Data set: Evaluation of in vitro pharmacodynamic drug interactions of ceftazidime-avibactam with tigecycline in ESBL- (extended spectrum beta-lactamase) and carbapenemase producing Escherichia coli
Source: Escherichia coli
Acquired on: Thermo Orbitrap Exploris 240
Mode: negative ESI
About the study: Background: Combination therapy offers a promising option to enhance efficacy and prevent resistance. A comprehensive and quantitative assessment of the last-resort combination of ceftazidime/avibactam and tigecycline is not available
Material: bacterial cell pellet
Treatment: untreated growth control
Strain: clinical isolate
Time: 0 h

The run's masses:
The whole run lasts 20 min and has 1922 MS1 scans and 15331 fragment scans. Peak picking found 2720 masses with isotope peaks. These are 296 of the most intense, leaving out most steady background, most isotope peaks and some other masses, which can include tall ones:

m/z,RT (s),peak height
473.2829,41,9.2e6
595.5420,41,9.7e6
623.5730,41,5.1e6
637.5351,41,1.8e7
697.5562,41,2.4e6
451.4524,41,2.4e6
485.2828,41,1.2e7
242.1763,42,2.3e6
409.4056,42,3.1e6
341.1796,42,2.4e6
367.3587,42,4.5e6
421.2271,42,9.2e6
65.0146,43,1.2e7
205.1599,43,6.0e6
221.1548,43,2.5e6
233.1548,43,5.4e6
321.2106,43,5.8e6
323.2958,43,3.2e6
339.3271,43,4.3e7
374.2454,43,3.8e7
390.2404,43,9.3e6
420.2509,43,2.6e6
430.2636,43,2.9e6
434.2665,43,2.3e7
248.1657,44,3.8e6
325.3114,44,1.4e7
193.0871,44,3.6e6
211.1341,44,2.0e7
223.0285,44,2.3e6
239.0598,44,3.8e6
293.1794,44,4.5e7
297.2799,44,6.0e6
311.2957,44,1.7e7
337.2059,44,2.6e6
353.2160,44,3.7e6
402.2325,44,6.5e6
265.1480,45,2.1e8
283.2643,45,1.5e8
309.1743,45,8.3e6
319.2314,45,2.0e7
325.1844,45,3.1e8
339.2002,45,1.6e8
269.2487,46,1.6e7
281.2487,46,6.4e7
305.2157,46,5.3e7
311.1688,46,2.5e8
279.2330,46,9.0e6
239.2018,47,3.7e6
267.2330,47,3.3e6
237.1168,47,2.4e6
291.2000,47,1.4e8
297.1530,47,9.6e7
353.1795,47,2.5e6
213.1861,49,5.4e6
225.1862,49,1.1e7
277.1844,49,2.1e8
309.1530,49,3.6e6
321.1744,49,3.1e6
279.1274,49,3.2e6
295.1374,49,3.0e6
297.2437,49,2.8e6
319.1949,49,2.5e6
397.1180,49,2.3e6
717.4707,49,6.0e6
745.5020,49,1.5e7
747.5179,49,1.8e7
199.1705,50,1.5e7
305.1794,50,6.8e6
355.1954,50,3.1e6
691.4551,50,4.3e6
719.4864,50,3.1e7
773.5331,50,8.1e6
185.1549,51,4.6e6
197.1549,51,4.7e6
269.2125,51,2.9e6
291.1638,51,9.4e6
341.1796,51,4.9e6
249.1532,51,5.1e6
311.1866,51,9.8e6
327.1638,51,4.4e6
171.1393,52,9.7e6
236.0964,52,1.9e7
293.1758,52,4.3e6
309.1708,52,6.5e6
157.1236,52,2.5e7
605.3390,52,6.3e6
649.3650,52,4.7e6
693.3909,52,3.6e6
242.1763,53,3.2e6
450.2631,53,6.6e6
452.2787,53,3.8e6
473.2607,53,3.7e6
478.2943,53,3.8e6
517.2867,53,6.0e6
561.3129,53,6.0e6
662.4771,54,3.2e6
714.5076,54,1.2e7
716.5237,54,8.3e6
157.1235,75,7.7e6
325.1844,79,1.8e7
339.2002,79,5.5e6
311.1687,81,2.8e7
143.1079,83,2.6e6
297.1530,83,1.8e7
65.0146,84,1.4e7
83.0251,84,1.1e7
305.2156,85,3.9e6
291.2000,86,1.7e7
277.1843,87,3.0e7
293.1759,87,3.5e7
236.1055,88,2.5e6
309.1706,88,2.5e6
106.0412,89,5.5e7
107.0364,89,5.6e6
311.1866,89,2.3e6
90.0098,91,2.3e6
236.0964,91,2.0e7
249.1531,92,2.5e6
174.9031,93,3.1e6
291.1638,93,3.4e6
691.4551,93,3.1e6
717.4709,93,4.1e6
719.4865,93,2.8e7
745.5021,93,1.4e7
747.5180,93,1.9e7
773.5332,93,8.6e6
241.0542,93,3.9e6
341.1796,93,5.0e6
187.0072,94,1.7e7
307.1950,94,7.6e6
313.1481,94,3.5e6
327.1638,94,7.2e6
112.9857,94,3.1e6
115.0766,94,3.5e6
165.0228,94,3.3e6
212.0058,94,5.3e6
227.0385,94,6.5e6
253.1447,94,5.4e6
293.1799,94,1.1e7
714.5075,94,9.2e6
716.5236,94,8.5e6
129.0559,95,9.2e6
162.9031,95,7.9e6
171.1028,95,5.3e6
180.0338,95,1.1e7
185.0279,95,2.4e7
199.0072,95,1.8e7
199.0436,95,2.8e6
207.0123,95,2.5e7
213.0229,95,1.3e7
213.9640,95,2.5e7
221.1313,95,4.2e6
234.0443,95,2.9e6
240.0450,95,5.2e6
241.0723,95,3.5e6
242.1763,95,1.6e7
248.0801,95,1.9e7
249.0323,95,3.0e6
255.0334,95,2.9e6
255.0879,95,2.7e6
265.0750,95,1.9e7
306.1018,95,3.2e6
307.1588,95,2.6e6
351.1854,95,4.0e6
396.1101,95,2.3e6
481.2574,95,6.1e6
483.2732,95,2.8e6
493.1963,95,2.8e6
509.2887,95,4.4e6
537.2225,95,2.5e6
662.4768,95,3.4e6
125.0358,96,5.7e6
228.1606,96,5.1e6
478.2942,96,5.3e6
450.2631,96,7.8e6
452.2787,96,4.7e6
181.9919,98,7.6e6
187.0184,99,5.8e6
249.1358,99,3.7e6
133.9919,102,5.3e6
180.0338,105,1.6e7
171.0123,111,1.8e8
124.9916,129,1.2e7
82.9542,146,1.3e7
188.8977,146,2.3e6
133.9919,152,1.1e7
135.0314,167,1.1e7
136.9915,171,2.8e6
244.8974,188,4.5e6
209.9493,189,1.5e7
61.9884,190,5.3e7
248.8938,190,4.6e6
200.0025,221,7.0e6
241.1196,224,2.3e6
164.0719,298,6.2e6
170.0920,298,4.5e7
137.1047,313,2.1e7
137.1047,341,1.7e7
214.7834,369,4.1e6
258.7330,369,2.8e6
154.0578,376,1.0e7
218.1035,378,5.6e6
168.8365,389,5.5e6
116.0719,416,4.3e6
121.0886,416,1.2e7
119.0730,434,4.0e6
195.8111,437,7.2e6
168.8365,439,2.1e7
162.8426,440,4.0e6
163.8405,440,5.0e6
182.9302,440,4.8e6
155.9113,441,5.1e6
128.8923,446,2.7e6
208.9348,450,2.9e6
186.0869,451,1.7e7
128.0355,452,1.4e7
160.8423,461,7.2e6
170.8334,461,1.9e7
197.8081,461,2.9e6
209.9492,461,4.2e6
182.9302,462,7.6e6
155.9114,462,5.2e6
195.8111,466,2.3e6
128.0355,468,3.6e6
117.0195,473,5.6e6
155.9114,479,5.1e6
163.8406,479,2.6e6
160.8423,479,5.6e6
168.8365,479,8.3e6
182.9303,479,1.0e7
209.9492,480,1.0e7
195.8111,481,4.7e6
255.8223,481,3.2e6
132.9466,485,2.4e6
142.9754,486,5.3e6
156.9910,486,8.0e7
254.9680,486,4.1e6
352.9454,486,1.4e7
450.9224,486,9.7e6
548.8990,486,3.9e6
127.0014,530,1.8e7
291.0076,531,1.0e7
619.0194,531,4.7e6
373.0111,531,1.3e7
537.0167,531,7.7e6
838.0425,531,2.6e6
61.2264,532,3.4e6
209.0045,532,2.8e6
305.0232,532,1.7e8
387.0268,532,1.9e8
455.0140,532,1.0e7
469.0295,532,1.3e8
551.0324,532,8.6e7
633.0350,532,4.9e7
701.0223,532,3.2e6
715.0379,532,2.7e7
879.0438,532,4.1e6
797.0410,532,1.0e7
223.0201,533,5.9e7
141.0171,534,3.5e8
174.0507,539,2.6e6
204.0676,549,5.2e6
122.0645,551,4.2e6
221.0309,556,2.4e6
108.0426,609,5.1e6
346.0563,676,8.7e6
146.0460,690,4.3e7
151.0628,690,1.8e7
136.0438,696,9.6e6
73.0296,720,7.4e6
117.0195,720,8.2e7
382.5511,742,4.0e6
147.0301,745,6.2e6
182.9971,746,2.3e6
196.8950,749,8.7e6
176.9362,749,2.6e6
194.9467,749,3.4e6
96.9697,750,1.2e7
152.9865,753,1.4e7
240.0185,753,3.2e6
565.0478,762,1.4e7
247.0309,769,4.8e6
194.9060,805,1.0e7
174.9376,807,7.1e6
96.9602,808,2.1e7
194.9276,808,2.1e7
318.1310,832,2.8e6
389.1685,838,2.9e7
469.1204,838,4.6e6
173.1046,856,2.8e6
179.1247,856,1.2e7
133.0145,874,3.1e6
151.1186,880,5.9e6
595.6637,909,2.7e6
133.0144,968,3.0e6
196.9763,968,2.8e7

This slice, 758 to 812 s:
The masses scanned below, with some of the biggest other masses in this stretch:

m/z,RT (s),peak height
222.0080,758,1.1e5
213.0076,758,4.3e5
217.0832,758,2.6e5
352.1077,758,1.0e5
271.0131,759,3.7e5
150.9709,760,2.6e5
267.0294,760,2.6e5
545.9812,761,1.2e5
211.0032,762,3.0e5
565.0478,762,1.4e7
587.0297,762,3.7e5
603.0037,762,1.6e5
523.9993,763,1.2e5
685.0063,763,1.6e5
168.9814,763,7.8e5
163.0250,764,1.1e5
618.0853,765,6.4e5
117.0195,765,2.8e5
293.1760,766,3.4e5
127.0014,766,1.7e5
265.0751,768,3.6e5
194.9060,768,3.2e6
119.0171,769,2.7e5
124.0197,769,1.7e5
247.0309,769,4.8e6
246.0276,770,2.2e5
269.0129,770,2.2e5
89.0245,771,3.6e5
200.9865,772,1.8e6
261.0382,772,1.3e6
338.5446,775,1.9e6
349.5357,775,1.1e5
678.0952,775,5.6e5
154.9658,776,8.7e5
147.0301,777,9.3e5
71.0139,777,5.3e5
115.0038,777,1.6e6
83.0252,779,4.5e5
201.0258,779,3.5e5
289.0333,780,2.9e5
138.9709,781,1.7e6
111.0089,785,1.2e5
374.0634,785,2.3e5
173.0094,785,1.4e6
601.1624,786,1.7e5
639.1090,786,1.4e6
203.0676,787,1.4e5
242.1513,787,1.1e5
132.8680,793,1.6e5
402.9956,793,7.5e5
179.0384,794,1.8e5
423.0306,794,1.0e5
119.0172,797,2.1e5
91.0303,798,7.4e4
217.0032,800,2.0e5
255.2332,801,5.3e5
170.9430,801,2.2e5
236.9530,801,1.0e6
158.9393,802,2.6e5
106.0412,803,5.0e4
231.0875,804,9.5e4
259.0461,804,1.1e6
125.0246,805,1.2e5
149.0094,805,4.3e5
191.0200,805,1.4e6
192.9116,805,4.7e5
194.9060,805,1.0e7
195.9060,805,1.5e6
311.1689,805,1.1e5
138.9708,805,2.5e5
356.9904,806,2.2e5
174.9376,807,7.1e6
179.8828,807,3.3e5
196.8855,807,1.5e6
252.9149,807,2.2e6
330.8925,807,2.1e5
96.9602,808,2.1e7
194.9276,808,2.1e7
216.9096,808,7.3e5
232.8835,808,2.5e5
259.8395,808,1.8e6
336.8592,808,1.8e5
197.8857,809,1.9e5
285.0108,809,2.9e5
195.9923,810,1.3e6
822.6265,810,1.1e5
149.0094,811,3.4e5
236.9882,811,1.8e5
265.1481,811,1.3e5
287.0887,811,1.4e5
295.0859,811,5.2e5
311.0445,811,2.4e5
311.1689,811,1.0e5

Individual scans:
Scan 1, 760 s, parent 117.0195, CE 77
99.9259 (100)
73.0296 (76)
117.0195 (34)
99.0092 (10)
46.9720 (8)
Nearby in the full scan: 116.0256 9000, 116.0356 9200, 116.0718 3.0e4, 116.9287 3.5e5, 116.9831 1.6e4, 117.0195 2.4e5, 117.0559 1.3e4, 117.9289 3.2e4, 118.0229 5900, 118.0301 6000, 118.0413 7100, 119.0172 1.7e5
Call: Tentatively Succinic acid, O=C(O)CCC(=O)O (C4H6O4, [M-H]-). The spectrum may be mixed.

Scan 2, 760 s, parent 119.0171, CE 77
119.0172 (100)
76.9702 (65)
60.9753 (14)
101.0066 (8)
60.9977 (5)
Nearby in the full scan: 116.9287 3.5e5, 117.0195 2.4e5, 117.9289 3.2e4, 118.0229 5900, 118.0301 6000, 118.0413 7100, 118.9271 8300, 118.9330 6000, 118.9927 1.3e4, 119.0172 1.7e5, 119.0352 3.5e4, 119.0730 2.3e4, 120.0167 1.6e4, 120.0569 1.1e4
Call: Tentative composition C4H7O2S-. Estimated probability 0.51. Likely class: Sulfonyls.
Peaks:
  60.9753 = CHOS- (loss of C3H6O)
  76.9702 = CHO2S- (loss of C3H6)
  101.0066 = C4H5OS- (loss of H2O)
  119.0172 = C4H7O2S- (precursor)

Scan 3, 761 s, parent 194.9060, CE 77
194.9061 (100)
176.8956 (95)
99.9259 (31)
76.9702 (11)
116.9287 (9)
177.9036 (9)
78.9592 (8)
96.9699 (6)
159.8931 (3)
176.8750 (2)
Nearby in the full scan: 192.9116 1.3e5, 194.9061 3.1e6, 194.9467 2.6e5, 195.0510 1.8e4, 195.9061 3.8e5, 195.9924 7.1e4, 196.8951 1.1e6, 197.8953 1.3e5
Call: Likely inorganic or metal-containing ion. Estimated probability 0.80.

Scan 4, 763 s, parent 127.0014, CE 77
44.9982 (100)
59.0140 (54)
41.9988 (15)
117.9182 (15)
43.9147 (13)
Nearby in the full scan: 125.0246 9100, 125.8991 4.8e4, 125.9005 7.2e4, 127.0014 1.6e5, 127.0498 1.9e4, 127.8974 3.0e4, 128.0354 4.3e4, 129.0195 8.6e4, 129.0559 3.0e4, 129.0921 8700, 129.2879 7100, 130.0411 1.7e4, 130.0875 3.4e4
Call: Probably not a sample metabolite as such: salt cluster ion, C3H4O4Na-. Estimated probability 0.97.

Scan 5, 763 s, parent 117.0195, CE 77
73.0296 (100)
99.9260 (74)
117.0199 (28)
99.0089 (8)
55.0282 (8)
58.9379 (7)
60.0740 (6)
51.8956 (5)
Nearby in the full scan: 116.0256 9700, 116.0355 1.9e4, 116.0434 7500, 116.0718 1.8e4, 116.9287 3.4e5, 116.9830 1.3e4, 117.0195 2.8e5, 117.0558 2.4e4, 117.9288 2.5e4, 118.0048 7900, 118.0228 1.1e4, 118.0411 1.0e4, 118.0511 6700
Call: Tentatively Succinic acid, O=C(O)CCC(=O)O (C4H6O4, [M-H]-). Estimated probability 0.60. The spectrum may be mixed.
Chance of each structure for C4H6O4 [M-H]-:
  Succinic acid, O=C(O)CCC(=O)O 60%
  other 40%
Peaks:
  73.0296 = C3H5O2- (loss of CO2)
  99.0089 = C4H3O3- (loss of H2O)
  117.0199 = C4H5O4- (precursor)

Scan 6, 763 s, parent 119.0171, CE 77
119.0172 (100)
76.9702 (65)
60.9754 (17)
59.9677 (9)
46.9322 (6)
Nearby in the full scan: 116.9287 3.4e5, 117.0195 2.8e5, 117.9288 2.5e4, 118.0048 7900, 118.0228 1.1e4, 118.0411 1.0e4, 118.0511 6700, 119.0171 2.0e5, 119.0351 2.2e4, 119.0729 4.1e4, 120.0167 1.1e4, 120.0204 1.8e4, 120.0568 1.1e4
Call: Tentative composition C4H7O2S-. Estimated probability 0.51. Likely class: Sulfonyls.
Peaks:
  60.9754 = CHOS- (loss of C3H6O)
  76.9702 = CHO2S- (loss of C3H6)
  119.0172 = C4H7O2S- (precursor)

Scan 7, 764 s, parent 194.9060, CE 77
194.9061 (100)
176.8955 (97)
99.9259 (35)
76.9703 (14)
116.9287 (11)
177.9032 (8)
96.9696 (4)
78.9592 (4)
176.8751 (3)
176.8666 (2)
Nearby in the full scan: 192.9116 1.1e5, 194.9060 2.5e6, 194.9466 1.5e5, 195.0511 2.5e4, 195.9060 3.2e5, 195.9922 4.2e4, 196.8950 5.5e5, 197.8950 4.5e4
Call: Likely inorganic or metal-containing ion. Estimated probability 0.80.

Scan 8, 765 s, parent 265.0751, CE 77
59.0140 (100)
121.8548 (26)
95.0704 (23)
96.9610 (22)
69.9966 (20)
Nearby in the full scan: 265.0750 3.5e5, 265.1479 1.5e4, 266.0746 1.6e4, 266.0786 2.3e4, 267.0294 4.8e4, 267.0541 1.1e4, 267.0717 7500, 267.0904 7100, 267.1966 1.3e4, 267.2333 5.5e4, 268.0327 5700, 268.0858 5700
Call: Likely formula C10H18O6S ([M-H]-, ion C10H17O6S-). A better scan would help confirm this. Estimated probability 0.74.
Peaks:
  59.0140 = C2H3O2-
  96.9610 = HO4S- (loss of C10H16O2)

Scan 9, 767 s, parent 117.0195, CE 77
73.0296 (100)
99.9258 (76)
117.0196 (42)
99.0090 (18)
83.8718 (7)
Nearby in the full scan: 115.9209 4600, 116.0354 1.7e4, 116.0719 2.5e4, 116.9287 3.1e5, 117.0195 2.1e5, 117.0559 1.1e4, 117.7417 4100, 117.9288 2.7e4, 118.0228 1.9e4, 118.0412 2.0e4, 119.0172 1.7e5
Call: The ion is C4H5O4-. Estimated probability 1.00.
Peaks:
  73.0296 = C3H5O2- (loss of CO2)
  99.0090 = C4H3O3- (loss of H2O)
  117.0196 = C4H5O4- (precursor)

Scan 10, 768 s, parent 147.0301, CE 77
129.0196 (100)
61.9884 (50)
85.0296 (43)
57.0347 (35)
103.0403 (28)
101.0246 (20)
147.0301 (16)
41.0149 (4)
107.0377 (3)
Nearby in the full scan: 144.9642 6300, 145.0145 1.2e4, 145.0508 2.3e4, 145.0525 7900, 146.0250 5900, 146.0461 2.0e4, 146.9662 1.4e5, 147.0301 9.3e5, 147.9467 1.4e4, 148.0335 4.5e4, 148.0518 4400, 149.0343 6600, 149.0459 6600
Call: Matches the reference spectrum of 2-Hydroxyglutaric acid. Formula C5H8O5, ion [M-H]-, structure O=C(O)CCC(O)C(=O)O. Stereochemistry is not determined. Belongs to Hydroxy acids and derivatives.
Peaks:
  57.0347 = C3H5O- (loss of C2H2O4)
  85.0296 = C4H5O2- (loss of CH2O3)
  101.0246 = C4H5O3- (loss of CH2O2)
  103.0403 = C4H7O3- (loss of CO2)
  129.0196 = C5H5O4- (loss of H2O)
  147.0301 = C5H7O5- (precursor)

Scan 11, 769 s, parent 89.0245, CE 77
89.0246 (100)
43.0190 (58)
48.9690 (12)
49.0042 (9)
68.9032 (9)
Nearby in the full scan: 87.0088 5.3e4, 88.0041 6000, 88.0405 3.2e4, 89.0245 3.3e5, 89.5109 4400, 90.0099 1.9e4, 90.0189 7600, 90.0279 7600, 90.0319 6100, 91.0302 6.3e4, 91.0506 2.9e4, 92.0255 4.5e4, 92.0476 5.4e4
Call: The ion is C3H5O3-. Estimated probability 1.00.
Peaks:
  43.0190 = C2H3O- (loss of CH2O2)
  89.0246 = C3H5O3- (precursor)

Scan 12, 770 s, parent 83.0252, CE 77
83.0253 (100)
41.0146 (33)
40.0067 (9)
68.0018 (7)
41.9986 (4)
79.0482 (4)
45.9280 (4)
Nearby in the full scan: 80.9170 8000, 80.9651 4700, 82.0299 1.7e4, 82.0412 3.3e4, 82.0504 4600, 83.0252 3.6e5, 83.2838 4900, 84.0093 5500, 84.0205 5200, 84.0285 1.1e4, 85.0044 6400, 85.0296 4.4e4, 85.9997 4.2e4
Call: Likely formula C3H4N2O ([M-H]-, ion C3H3N2O-). Estimated probability 0.97.
Chance of each structure for C3H4N2O [M-H]-:
  N-cyanoacetamide, CC(=O)NC#N 43%
  other 57%
Peaks:
  41.9986 = CNO- (loss of C2H3N)
  68.0018 = C2N2O-•
  83.0253 = C3H3N2O- (precursor)

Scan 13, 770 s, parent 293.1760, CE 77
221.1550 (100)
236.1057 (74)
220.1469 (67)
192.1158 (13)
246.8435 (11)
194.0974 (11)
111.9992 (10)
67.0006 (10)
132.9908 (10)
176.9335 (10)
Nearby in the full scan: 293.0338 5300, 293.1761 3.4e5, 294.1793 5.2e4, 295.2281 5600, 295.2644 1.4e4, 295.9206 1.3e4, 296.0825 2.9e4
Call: Precursor ion composition C17H25O4-; no structure assigned.
Peaks:
  192.1158 = C12H16O2-•
  220.1469 = C14H20O2-•
  221.1550 = C14H21O2- (loss of C3H4O2)
  236.1057 = C13H16O4-•

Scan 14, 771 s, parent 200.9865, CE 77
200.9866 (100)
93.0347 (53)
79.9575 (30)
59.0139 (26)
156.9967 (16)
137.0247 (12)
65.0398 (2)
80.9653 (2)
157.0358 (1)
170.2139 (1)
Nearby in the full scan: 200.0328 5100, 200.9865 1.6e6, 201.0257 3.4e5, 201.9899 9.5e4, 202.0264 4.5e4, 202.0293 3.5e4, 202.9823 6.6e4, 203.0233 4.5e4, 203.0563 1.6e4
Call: Likely formula C7H6O5S ([M-H]-, ion C7H5O5S-). Estimated probability 0.98. Likely class: Benzene and substituted derivatives.
Chance of each structure for C7H6O5S [M-H]-:
  4-sulfobenzoic acid, O=C(O)c1ccc(S(=O)(=O)O)cc1 23%
  3-Sulfobenzoic acid, O=C(O)c1cccc(S(=O)(=O)O)c1 8%
  2-sulfobenzoic acid, O=C(O)c1ccccc1S(=O)(=O)O 8%
  other 61%
Peaks:
  93.0347 = C6H5O- (loss of CO4S)
  137.0247 = C7H5O3- (loss of O2S)
  156.9967 = C6H5O3S- (loss of CO2)
  200.9866 = C7H5O5S- (precursor)

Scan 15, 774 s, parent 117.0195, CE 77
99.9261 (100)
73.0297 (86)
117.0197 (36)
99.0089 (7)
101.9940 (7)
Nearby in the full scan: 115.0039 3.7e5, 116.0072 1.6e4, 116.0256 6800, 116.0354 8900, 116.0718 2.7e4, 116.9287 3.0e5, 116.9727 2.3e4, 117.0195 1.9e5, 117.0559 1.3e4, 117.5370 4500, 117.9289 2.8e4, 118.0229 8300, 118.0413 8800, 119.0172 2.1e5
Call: The ion is C4H5O4-. The spectrum may be mixed.

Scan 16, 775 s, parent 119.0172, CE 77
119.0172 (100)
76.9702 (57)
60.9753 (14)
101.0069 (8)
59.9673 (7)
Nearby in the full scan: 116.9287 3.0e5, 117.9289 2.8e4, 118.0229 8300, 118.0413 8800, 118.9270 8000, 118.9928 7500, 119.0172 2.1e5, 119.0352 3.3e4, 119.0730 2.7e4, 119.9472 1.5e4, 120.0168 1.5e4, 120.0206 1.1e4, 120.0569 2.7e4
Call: Tentative composition C4H7O2S-. Estimated probability 0.51. Likely class: Sulfonyls.
Peaks:
  60.9753 = CHOS- (loss of C3H6O)
  76.9702 = CHO2S- (loss of C3H6)
  101.0069 = C4H5OS- (loss of H2O)
  119.0172 = C4H7O2S- (precursor)

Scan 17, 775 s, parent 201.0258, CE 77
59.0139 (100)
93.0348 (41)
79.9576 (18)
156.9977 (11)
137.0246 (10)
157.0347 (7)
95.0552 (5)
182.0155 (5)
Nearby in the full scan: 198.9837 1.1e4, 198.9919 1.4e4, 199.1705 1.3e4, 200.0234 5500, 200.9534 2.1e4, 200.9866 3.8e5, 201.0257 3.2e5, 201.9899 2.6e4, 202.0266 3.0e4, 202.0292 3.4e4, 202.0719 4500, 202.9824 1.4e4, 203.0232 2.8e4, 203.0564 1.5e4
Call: No confident formula. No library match. The spectrum may be mixed.

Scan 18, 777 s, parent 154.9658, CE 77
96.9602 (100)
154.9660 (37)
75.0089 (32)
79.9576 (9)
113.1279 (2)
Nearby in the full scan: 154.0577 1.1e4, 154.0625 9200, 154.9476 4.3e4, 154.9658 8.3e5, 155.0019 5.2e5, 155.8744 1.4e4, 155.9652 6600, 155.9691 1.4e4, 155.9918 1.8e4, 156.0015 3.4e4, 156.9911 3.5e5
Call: Likely 2-(sulfooxy)acetic acid, O=C(O)COS(=O)(=O)O (C2H4O6S, [M-H]-). Estimated probability 0.79. Likely class: Organic sulfuric acids and derivatives.
Chance of each structure for C2H4O6S [M-H]-:
  2-(sulfooxy)acetic acid, O=C(O)COS(=O)(=O)O 79%
  other 21%
Peaks:
  75.0089 = C2H3O3- (loss of SO3)
  96.9602 = HO4S- hydrogen sulfate
  154.9660 = C2H3O6S- (precursor)

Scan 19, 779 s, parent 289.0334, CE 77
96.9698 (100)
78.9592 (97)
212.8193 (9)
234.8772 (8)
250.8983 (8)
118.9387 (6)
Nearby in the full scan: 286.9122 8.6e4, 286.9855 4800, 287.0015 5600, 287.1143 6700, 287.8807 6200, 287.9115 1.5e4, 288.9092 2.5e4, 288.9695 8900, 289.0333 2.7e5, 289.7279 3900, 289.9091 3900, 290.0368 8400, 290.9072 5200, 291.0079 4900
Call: Likely formula C7H15O10P ([M-H]-, ion C7H14O10P-). Estimated probability 0.96.
Chance of each structure for C7H15O10P [M-H]-:
  glycero-manno-heptose 7-phosphate, O=P(O)(O)OCC(O)C1OC(O)C(O)C(O)C1O 44%
  Sedoheptulose 7-phosphate, O=C(CO)C(O)C(O)C(O)C(O)COP(=O)(O)O 5%
  glycero-manno-heptose 1-phosphate, O=P(O)(O)OC1OC(C(O)CO)C(O)C(O)C1O 4%
  other 47%
Peaks:
  78.9592 = O3P-
  96.9698 = H2O4P- (loss of C7H12O6)

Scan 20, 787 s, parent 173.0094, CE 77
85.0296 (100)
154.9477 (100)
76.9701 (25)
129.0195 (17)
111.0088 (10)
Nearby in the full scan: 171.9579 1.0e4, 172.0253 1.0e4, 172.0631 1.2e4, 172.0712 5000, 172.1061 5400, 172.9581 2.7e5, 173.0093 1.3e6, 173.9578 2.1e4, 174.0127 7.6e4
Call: The ion is C6H5O6-. Estimated probability 1.00. Likely class: Carboxylic acids and derivatives.
Peaks:
  85.0296 = C4H5O2- (loss of C2O4)
  111.0088 = C5H3O3- (loss of CH2O3)
  129.0195 = C5H5O4- (loss of CO2)

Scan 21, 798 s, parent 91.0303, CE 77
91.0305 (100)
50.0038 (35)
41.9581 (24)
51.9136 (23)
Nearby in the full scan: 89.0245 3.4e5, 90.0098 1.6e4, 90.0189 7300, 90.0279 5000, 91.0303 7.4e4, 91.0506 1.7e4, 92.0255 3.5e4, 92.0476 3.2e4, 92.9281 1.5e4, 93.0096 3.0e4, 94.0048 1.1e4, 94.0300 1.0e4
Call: Likely formula C5H4N2 ([M-H]-, ion C5H3N2-).

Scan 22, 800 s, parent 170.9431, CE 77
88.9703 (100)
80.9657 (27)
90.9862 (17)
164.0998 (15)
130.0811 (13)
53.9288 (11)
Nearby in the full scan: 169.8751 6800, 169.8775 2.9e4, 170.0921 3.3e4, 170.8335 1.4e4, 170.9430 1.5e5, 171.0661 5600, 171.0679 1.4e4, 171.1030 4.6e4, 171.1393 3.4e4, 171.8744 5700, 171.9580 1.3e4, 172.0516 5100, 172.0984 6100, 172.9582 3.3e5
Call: The ion is C2H3O5S2-. Estimated probability 1.00.
Peaks:
  80.9657 = HO3S- (loss of C2H2O2S)
  88.9703 = C2HO2S- (loss of H2O3S)
  90.9862 = C2H3O2S- (loss of SO3)

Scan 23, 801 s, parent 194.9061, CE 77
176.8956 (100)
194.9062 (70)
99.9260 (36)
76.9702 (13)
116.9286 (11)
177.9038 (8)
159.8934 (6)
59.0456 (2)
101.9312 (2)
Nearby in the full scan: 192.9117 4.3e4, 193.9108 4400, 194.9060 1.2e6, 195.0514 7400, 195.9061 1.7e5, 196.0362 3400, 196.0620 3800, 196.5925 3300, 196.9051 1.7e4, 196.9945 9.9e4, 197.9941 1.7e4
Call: Likely inorganic or metal-containing ion. Estimated probability 0.80.

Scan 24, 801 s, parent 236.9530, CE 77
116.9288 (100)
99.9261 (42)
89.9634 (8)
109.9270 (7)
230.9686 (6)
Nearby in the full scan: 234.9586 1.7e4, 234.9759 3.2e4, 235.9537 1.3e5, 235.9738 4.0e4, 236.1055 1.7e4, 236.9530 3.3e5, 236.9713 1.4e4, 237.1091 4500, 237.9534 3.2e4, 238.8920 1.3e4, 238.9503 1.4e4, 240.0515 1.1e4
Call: Likely inorganic or metal-containing ion. A better scan would help confirm this. Estimated probability 0.78.

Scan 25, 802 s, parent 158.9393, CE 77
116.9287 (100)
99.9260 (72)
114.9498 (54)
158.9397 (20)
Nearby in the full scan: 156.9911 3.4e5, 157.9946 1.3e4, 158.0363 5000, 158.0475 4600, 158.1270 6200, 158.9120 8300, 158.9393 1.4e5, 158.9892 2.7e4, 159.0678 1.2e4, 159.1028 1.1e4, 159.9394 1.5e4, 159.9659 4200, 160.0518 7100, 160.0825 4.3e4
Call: Likely metal adduct ion. Estimated probability 0.82.

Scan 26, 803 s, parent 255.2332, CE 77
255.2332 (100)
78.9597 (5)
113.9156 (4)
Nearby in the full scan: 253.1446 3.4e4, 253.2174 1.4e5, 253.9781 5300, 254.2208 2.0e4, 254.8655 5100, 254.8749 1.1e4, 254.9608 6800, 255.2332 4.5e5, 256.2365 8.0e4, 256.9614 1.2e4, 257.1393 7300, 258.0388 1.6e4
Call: Tentative composition C16H31O2-. A better scan would help confirm this.

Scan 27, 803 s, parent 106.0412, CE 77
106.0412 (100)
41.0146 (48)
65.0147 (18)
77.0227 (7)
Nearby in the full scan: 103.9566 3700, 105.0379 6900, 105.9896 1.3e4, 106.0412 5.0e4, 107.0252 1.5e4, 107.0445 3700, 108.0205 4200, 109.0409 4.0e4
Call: Likely formula C5H5N3 ([M-H]-, ion C5H4N3-). Estimated probability 0.89.
Chance of each structure for C5H5N3 [M-H]-:
  5H-imidazo[1,2-b]pyrazole, c1cn2[nH]ccc2n1 7%
  3-methyl-1,2,4-triazacyclohepta-2,4,6,7-tetraene, CC1=NN=C=CC=N1 4%
  other 89%
Peaks:
  65.0147 = C3HN2- (loss of C2H3N)
  106.0412 = C5H4N3- (precursor)

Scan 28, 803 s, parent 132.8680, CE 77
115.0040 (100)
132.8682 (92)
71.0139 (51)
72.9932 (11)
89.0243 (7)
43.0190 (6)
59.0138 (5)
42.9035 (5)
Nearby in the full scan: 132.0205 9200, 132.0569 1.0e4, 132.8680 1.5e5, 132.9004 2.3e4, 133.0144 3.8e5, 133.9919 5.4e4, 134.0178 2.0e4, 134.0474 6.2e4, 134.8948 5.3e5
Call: No confident formula. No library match. The spectrum may be mixed.

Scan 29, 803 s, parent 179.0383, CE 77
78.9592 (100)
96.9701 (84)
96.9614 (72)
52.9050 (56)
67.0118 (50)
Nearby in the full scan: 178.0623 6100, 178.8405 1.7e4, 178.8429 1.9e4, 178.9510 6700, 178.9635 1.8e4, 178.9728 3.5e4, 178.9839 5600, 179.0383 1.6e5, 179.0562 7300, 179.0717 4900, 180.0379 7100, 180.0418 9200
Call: Likely inorganic or metal-containing ion. Estimated probability 0.65.

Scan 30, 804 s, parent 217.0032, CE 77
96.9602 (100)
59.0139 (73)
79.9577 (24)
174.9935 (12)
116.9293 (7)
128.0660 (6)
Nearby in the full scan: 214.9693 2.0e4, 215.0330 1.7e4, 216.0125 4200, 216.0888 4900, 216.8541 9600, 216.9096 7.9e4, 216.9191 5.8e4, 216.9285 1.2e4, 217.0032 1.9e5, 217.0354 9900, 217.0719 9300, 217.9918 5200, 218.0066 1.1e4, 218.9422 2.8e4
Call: Precursor loses C2H2O to 174.9935. Ranked ion formulas (unconfirmed): C5H5N4O4S- 0.12. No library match.

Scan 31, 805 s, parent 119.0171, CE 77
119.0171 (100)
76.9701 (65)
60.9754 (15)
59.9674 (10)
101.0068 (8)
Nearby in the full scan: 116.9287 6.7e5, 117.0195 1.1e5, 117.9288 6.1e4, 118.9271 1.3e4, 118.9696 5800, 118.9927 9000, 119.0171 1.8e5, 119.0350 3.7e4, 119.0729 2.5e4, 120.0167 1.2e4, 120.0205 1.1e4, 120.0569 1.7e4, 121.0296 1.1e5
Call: Tentative composition C4H7O2S-. Estimated probability 0.51. Likely class: Sulfonyls.
Peaks:
  60.9754 = CHOS- (loss of C3H6O)
  76.9701 = CHO2S- (loss of C3H6)
  101.0068 = C4H5OS- (loss of H2O)
  119.0171 = C4H7O2S- (precursor)

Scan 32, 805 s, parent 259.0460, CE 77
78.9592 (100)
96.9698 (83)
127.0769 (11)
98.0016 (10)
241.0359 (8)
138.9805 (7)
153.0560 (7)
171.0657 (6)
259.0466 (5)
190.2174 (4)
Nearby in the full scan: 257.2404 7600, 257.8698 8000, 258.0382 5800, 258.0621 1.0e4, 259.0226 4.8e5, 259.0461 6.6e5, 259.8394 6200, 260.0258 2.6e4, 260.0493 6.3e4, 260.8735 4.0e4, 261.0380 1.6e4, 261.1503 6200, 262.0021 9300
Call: No confident formula. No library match.

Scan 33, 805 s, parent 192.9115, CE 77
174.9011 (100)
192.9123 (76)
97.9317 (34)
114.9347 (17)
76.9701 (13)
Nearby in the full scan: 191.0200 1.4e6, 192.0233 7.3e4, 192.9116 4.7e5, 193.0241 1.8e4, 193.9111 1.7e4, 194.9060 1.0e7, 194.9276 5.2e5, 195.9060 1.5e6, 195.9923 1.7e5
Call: Likely inorganic or metal-containing ion. A better scan would help confirm this. Estimated probability 0.78.

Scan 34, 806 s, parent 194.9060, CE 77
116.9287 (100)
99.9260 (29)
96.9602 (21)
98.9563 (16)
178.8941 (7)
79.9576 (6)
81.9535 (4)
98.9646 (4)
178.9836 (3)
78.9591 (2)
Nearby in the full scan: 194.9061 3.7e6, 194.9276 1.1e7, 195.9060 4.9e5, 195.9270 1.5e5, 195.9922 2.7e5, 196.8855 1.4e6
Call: Likely inorganic or metal-containing ion. Estimated probability 0.65. The spectrum may be mixed.

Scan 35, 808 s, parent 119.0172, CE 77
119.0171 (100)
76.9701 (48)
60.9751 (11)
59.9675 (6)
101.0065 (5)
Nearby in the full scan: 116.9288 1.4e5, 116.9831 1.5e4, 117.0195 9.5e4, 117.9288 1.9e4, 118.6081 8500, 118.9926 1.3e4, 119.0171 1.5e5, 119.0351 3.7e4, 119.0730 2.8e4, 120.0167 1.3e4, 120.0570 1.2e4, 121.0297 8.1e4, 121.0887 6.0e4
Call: Tentative composition C4H7O2S-. Estimated probability 0.51. Likely class: Sulfonyls.
Peaks:
  60.9751 = CHOS- (loss of C3H6O)
  76.9701 = CHO2S- (loss of C3H6)
  101.0065 = C4H5OS- (loss of H2O)
  119.0171 = C4H7O2S- (precursor)

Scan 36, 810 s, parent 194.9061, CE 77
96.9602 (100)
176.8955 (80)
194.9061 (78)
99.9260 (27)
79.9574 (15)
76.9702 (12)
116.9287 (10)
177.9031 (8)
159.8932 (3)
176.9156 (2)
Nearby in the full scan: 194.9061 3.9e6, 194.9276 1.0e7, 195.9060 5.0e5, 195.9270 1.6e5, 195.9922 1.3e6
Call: Likely inorganic or metal-containing ion. Estimated probability 0.80. The spectrum may be mixed.

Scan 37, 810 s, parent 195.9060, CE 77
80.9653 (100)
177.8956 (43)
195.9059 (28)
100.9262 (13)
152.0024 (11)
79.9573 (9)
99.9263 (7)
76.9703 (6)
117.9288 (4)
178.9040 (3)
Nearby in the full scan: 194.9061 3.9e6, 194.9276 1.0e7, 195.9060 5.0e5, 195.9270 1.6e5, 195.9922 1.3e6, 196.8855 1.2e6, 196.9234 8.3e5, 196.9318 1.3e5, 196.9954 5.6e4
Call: Likely inorganic or metal-containing ion. Estimated probability 0.65. The spectrum may be mixed.

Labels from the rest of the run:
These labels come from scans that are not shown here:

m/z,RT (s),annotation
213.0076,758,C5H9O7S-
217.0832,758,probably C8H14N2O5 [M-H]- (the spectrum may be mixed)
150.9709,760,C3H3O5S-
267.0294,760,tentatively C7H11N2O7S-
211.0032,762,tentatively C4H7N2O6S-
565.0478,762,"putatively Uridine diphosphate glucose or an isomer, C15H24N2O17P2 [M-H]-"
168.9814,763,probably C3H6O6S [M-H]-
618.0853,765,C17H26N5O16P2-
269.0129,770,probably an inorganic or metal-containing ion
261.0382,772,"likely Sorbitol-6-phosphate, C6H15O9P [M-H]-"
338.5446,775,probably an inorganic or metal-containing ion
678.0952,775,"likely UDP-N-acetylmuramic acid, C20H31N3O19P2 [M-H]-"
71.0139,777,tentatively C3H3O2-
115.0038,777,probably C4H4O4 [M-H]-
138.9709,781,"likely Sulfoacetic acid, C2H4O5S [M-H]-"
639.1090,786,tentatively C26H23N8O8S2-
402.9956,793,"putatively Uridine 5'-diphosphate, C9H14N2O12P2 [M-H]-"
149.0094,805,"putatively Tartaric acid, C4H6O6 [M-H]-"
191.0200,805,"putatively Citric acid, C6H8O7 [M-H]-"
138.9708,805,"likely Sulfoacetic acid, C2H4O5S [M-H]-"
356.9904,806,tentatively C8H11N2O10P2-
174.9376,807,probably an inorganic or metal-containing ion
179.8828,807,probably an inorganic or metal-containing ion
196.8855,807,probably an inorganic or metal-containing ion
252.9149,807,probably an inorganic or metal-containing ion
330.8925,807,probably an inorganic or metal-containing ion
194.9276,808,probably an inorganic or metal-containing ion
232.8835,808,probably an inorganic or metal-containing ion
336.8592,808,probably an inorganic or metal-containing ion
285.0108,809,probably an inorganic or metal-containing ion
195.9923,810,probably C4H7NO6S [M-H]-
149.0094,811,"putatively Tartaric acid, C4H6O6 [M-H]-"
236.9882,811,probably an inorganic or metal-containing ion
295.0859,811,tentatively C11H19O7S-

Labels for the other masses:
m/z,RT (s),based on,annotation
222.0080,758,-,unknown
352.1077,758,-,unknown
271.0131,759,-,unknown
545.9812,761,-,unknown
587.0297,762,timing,probably [M+Na-2H]- of the molecule that gives 565.0478 (putatively Uridine diphosphate glucose or an isomer)
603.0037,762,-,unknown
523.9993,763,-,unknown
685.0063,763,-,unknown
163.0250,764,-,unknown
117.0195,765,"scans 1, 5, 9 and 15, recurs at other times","tentatively Succinic acid, C4H6O4 [M-H]- (the spectrum may be mixed) (perhaps background, or a peak's tail)"
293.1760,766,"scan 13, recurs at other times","C17H25O4- (perhaps background, or a peak's tail)"
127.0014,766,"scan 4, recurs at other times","probably a salt cluster ion (perhaps background, or a peak's tail)"
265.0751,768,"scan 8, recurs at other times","probably C10H18O6S [M-H]- (perhaps background, or a peak's tail)"
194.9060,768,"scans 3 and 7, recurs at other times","probably an inorganic or metal-containing ion (perhaps background, or a peak's tail)"
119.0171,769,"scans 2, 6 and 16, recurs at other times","tentatively C4H7O2S- (perhaps background, or a peak's tail)"
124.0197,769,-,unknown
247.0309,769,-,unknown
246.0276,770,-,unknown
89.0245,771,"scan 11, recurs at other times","C3H5O3- (perhaps background, or a peak's tail)"
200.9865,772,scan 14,probably C7H6O5S [M-H]-
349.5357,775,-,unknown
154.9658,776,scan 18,"likely 2-(sulfooxy)acetic acid, C2H4O6S [M-H]-"
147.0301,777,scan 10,"putatively 2-Hydroxyglutaric acid, C5H8O5 [M-H]-"
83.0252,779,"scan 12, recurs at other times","probably C3H4N2O [M-H]- (perhaps background, or a peak's tail)"
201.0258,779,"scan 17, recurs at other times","unknown (perhaps background, or a peak's tail)"
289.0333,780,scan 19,probably C7H15O10P [M-H]-
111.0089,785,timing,probably an in-source fragment of the molecule that gives 173.0094 (C6H5O6-)
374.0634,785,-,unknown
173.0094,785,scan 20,C6H5O6-
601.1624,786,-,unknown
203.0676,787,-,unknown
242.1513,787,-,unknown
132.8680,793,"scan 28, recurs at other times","unknown (perhaps background, or a peak's tail)"
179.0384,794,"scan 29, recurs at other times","probably an inorganic or metal-containing ion (perhaps background, or a peak's tail)"
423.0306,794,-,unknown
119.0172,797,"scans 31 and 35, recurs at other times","tentatively C4H7O2S- (perhaps background, or a peak's tail)"
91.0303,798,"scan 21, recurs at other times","probably C5H4N2 [M-H]- (perhaps background, or a peak's tail)"
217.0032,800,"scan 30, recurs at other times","unknown (perhaps background, or a peak's tail)"
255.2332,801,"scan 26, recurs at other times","tentatively C16H31O2- (perhaps background, or a peak's tail)"
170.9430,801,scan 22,C2H3O5S2-
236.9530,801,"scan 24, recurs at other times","probably an inorganic or metal-containing ion (perhaps background, or a peak's tail)"
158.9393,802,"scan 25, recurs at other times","probably a metal adduct ion (perhaps background, or a peak's tail)"
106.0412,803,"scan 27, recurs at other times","probably C5H5N3 [M-H]- (perhaps background, or a peak's tail)"
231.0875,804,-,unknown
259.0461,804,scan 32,unknown
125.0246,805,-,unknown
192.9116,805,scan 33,probably an inorganic or metal-containing ion
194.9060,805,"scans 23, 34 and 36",probably an inorganic or metal-containing ion
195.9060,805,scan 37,probably an inorganic or metal-containing ion
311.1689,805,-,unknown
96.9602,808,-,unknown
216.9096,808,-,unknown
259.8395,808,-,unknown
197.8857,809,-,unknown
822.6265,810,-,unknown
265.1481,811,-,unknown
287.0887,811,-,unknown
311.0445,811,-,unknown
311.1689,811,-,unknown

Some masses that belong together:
- At 762 s, 2 masses probably come from one molecule, putatively Uridine diphosphate glucose or an isomer (C15H24N2O17P2): 565.0478 [M-H]- and 587.0297 [M+Na-2H]-.